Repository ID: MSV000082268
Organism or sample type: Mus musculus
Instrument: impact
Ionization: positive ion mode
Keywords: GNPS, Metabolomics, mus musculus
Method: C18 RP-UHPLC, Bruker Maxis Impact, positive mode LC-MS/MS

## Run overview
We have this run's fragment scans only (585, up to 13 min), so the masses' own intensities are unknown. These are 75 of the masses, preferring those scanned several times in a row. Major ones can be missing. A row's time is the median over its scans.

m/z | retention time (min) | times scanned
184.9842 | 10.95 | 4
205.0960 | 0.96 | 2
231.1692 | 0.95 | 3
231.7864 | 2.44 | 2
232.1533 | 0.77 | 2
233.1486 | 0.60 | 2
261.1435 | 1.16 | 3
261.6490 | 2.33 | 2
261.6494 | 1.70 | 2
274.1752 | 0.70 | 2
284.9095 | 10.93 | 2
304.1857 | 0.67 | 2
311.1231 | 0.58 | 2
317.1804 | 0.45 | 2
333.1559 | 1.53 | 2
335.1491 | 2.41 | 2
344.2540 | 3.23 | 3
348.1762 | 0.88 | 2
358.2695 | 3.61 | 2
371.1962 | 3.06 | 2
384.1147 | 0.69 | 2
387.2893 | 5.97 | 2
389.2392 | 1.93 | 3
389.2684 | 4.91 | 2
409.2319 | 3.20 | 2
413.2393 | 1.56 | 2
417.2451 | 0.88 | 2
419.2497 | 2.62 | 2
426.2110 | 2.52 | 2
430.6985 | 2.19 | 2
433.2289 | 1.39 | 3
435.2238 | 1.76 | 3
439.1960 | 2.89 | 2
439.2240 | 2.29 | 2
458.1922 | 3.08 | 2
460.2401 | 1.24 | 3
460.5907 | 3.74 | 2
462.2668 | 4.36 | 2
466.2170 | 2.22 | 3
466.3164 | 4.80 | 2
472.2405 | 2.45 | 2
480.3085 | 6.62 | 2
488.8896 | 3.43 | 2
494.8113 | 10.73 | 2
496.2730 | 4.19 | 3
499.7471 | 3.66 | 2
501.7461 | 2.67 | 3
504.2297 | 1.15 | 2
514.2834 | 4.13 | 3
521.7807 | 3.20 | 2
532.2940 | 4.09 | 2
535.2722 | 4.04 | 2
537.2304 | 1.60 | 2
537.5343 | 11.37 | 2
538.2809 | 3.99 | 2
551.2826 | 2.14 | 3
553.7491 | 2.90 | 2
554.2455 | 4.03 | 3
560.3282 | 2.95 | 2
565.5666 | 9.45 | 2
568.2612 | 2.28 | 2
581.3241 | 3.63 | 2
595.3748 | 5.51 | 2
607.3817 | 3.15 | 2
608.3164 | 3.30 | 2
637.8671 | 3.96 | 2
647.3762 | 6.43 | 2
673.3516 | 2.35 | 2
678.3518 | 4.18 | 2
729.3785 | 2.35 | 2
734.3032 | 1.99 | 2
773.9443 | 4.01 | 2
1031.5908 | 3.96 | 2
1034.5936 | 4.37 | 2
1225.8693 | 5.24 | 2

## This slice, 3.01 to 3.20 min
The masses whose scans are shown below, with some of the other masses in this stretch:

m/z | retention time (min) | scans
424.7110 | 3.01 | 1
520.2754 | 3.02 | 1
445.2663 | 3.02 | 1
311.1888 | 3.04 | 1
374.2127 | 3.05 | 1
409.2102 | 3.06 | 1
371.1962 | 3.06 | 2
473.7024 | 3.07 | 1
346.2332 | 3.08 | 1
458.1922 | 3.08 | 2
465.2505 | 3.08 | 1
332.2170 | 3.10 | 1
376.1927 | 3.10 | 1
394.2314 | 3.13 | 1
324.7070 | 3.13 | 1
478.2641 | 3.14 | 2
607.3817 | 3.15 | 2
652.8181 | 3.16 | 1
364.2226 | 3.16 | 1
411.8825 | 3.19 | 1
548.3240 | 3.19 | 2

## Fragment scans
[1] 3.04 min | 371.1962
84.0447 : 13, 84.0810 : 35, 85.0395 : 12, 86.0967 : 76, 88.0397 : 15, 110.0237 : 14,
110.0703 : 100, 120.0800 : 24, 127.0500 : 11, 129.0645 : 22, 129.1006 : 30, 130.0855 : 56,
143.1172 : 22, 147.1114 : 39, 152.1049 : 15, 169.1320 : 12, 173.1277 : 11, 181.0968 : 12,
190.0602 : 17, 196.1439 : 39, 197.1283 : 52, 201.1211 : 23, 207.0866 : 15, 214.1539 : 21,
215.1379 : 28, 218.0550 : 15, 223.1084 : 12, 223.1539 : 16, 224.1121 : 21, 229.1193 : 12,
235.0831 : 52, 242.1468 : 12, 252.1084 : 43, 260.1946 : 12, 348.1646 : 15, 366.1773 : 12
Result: Small ions: 147.1114 C6H15N2O2+, 143.1172 C7H15N2O+, 130.0855 C6H12NO2+, 110.0703 C5H8N3+, 84.0810 C5H10N+. Commonly read as 110.0703 (histidine immonium), 84.0810 (lysine or pipecolate immonium), though other structures fit. Formula: undetermined. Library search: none.

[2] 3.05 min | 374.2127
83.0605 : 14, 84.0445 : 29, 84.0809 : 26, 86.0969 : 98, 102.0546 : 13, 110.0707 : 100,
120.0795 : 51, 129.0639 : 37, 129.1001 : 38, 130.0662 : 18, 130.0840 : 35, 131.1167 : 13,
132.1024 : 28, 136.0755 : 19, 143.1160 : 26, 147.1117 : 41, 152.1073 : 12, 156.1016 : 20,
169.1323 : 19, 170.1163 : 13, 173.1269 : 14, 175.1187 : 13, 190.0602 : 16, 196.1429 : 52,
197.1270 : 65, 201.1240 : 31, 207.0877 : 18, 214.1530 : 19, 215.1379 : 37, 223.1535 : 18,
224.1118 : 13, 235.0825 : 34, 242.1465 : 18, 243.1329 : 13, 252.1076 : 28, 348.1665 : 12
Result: Small ions: 156.1016 C8H14NO2+, 147.1117 C6H15N2O2+, 110.0707 C5H8N3+, 84.0809 C5H10N+, 84.0445 C4H6NO+. Commonly read as 110.0707 (histidine immonium), 84.0809 (lysine or pipecolate immonium), 84.0445 (glutamate or glutamine fragment), though other structures fit. Formula: undetermined. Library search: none.

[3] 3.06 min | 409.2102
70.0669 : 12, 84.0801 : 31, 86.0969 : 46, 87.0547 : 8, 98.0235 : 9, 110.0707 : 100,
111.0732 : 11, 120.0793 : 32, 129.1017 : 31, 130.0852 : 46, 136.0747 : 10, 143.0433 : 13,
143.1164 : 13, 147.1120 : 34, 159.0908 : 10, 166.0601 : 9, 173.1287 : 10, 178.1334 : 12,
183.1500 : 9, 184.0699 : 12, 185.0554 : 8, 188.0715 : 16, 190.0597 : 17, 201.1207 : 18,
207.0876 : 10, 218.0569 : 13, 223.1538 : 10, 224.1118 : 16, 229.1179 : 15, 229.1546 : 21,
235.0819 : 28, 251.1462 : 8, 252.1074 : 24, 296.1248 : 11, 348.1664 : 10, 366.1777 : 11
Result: Small ions: 159.0908 C10H11N2+, 147.1120 C6H15N2O2+, 136.0747 C8H10NO+, 110.0707 C5H8N3+, 84.0801 C5H10N+. Commonly read as 110.0707 (histidine immonium), 84.0801 (lysine or pipecolate immonium), though other structures fit. Formula: undetermined. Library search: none.

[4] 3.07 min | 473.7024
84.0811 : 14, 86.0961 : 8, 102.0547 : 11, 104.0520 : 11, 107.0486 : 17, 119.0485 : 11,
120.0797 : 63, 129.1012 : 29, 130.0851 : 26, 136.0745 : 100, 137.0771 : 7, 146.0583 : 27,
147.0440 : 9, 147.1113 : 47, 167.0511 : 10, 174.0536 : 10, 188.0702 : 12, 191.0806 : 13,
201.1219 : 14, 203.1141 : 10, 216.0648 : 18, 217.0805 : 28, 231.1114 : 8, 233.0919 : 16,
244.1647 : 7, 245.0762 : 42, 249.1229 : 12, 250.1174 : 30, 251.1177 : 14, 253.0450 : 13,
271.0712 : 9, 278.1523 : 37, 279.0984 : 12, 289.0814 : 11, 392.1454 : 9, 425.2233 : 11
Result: Small ions: 147.1113 C6H15N2O2+, 107.0486 C7H7O+, 102.0547 C4H8NO2+, 86.0961 C5H12N+. Formula: undetermined. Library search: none.

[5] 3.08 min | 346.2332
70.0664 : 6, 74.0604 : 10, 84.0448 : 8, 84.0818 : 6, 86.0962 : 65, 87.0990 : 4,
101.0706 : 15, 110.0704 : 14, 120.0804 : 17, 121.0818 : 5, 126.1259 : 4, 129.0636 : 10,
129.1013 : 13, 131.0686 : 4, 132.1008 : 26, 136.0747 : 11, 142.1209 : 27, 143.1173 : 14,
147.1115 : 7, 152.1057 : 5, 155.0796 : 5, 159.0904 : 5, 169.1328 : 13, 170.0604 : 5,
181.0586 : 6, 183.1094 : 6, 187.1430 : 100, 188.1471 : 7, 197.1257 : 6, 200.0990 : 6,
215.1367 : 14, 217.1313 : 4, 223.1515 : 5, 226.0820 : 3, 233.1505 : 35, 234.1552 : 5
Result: Fragments: 187.1430 C9H19N2O2+, 86.0962 C5H12N+. Likely formula C16H31N3O5 ([M+H]+, ion C16H32N3O5+).

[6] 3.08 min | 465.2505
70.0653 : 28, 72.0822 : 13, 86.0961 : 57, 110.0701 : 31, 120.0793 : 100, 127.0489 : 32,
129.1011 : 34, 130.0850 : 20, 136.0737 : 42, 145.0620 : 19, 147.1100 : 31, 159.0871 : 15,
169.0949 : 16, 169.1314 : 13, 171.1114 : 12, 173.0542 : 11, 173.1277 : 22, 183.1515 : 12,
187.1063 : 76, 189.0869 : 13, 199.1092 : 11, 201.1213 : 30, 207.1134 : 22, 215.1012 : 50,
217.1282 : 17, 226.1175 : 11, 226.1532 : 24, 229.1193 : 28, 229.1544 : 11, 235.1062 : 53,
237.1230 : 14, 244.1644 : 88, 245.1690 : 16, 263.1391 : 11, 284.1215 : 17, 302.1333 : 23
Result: Small ions: 173.1277 C8H17N2O2+, 127.0489 C5H7N2O2+, 110.0701 C5H8N3+, 86.0961 C5H12N+, 70.0653 C4H8N+. Commonly read as 110.0701 (histidine immonium), 86.0961 (leucine or isoleucine immonium), 70.0653 (proline immonium), though other structures fit. Formula: undetermined. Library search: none.

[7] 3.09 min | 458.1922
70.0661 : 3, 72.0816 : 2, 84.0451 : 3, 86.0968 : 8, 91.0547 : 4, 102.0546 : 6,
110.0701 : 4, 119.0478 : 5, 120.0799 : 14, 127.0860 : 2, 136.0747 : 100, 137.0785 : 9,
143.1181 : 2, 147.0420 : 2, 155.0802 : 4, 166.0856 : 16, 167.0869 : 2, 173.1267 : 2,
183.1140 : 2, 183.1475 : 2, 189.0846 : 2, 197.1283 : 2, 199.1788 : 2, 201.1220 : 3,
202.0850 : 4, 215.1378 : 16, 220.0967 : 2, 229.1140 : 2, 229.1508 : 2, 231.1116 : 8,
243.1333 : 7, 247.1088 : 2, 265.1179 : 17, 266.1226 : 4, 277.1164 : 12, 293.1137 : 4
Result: Assigned ions: 277.1164 C14H17N2O4+, 215.1378 C10H19N2O3+, 166.0856 C9H12NO2+, 136.0747 C8H10NO+. [M+H]+ of C23H27N3O7; a weak lead is Tyr-Glu-Phe, NC(Cc1ccc(O)cc1)C(=O)NC(CCC(=O)O)C(=O)NC(Cc1ccccc1)C(=O)O or something close to it.

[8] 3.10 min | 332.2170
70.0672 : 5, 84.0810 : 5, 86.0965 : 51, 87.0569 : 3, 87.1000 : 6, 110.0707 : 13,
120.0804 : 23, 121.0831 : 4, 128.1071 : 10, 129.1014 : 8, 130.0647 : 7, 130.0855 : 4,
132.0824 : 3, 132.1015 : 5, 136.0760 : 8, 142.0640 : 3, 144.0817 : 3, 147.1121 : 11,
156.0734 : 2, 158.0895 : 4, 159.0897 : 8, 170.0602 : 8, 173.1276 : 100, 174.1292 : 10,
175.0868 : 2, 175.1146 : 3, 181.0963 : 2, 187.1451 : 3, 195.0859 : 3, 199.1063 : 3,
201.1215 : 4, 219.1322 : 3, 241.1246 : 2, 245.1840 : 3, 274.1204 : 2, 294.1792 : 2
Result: Tentative composition C15H30N3O5+. Likely class: Carboxylic acids and derivatives. This scan alone may not settle the call.
Candidates for C15H29N3O5 [M+H]+, with the chance of each:
- Ser-Leu-Leu, CC(C)CC(NC(=O)C(CC(C)C)NC(=O)C(N)CO)C(=O)O: 0.27
- Ser-Ile-Ile, CCC(C)C(NC(=O)C(NC(=O)C(N)CO)C(C)CC)C(=O)O: 0.11
- Ser-Ile-Leu, CCC(C)C(NC(=O)C(N)CO)C(=O)NC(CC(C)C)C(=O)O: 0.09
- Ser-Leu-Ile, CCC(C)C(NC(=O)C(CC(C)C)NC(=O)C(N)CO)C(=O)O: 0.04
- Leu-Ser-Ile, CCC(C)C(NC(=O)C(CO)NC(=O)C(N)CC(C)C)C(=O)O: 0.03
- not listed: 0.46

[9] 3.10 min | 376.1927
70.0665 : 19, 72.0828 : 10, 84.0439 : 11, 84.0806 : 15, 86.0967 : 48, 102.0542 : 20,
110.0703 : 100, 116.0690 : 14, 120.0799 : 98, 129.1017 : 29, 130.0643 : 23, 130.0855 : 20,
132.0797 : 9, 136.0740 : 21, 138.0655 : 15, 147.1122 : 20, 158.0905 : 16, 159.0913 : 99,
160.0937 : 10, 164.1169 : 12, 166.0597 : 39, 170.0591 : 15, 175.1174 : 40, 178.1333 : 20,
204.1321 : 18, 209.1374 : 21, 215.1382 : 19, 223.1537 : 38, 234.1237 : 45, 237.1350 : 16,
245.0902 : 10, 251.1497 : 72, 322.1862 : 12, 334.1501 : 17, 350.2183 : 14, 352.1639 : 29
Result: Small ions: 159.0913 C10H11N2+, 147.1122 C6H15N2O2+, 130.0643 C9H8N+, 110.0703 C5H8N3+, 102.0542 C4H8NO2+. Commonly read as 159.0913 (tryptophan immonium), 130.0643 (indole methylene), 110.0703 (histidine immonium), though other structures fit. Formula: undetermined. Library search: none.

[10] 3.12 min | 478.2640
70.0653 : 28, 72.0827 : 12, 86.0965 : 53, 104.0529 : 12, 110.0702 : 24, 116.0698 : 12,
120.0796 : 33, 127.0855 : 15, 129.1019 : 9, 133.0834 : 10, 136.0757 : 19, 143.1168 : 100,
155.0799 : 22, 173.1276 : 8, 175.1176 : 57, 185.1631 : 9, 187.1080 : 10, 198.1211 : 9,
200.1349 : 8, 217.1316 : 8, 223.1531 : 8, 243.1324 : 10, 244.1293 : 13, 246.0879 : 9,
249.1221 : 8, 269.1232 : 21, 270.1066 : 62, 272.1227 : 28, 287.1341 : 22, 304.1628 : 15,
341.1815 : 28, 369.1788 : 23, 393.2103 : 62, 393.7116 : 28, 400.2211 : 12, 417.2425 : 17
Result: Likely formula C21H37N5O6 ([M+Na]+, ion C21H37N5NaO6+). This ion alone may not settle the call.

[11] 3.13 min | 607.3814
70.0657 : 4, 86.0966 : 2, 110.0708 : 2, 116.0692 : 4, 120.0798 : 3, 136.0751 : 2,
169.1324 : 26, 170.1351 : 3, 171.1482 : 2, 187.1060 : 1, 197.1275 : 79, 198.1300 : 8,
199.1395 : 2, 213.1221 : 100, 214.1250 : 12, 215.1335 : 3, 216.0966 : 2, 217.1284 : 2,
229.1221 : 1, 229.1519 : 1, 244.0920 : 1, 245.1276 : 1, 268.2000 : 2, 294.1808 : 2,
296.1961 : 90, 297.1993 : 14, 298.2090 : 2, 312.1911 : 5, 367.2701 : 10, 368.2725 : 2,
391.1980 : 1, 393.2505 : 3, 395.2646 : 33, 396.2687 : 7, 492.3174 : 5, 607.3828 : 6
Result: [M+H]+ of C30H50N6O7; a weak lead is CC(C)C(NC(=O)C1CCCN1)C(=O)NC(C(=O)NC(C(=O)N1CCCC1C(=O)N1CCCC1C(=O)O)C(C)C)C(C)C or something close to it.

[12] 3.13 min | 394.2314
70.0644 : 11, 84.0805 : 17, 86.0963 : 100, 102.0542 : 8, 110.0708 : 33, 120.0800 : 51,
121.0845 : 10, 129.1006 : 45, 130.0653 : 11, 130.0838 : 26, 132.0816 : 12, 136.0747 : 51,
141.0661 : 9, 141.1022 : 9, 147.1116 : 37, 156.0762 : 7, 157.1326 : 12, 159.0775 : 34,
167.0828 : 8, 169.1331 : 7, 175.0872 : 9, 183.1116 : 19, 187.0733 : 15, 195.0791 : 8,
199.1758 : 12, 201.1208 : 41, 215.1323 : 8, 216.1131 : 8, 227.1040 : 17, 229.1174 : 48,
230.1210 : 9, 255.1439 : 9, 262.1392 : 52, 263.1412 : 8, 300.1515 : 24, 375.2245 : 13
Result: Likely formula C20H31N3O5 ([M+H]+, ion C20H32N3O5+). This scan alone may not settle the call.
Candidates for C20H31N3O5 [M+H]+, with the chance of each:
- Tyr-Val-Leu, CC(C)CC(NC(=O)C(NC(=O)C(N)Cc1ccc(O)cc1)C(C)C)C(=O)O: 0.13
- Tyr-Val-Ile, CCC(C)C(NC(=O)C(NC(=O)C(N)Cc1ccc(O)cc1)C(C)C)C(=O)O: 0.08
- Tyr-Leu-Val, CC(C)CC(NC(=O)C(N)Cc1ccc(O)cc1)C(=O)NC(C(=O)O)C(C)C: 0.03
- not listed: 0.76

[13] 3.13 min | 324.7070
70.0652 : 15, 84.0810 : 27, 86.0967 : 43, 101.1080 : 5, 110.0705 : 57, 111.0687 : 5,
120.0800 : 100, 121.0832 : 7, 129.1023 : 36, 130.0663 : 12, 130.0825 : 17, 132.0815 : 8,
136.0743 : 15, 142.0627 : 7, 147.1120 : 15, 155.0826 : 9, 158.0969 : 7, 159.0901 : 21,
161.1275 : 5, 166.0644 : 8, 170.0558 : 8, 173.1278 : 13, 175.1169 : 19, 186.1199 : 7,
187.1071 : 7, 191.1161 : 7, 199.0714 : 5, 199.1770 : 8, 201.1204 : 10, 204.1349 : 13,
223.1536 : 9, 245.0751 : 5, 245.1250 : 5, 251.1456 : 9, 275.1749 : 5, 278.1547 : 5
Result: Small ions: 110.0705 C5H8N3+, 84.0810 C5H10N+, 70.0652 C4H8N+. Commonly read as 110.0705 (histidine immonium), 84.0810 (lysine or pipecolate immonium), though other structures fit. Formula: undetermined. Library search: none.

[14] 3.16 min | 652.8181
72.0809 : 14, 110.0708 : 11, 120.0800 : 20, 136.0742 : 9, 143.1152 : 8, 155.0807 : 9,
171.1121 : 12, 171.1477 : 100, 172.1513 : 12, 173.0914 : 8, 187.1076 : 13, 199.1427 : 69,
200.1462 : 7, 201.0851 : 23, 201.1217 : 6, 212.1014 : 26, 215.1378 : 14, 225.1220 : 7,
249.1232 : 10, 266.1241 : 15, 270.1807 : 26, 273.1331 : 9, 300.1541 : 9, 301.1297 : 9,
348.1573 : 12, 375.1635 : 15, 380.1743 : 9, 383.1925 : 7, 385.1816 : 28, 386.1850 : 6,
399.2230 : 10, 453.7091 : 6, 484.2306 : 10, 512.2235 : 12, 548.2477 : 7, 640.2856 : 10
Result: Small ions: 155.0807 C7H11N2O2+, 72.0809 C4H10N+. Formula: undetermined. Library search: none.

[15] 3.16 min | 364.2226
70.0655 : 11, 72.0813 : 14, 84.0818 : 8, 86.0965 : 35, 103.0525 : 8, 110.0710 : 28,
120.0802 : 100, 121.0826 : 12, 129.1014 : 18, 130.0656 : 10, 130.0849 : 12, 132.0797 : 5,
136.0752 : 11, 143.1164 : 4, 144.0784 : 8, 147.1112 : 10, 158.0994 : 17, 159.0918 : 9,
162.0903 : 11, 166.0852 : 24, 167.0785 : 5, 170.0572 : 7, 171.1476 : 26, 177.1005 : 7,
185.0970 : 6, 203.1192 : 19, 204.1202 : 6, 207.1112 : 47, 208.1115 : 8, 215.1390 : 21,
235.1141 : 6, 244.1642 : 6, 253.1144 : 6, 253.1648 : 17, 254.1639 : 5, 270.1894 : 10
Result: Tentative composition C19H30N3O4+.

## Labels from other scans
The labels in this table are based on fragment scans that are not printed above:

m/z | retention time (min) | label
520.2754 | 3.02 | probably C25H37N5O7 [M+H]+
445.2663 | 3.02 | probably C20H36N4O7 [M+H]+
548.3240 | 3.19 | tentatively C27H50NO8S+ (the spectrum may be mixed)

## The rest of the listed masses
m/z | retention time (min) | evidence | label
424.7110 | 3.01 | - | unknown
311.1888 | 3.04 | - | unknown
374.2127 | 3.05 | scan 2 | unknown
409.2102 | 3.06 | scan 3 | unknown
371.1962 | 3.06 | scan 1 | unknown
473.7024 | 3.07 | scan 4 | unknown
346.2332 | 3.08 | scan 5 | probably C16H31N3O5 [M+H]+
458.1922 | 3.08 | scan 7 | tentatively Tyr-Glu-Phe or an isomer, C23H27N3O7 [M+H]+
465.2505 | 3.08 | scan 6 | unknown
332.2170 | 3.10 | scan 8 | tentatively C15H30N3O5+
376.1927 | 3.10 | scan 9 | unknown
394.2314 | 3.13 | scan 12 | probably C20H31N3O5 [M+H]+
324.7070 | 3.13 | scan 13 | unknown
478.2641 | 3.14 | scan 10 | probably C21H37N5O6 [M+Na]+
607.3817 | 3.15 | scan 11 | tentatively CC(C)C(NC(=O)C1CCCN1)C(=O)NC(C(=O)NC(C(=O)N1CCCC1C(=O)N1CCCC1C(=O)O)C(C)C)C(C)C or an isomer, C30H50N6O7 [M+H]+
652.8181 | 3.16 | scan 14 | unknown
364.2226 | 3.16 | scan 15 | tentatively C19H30N3O4+
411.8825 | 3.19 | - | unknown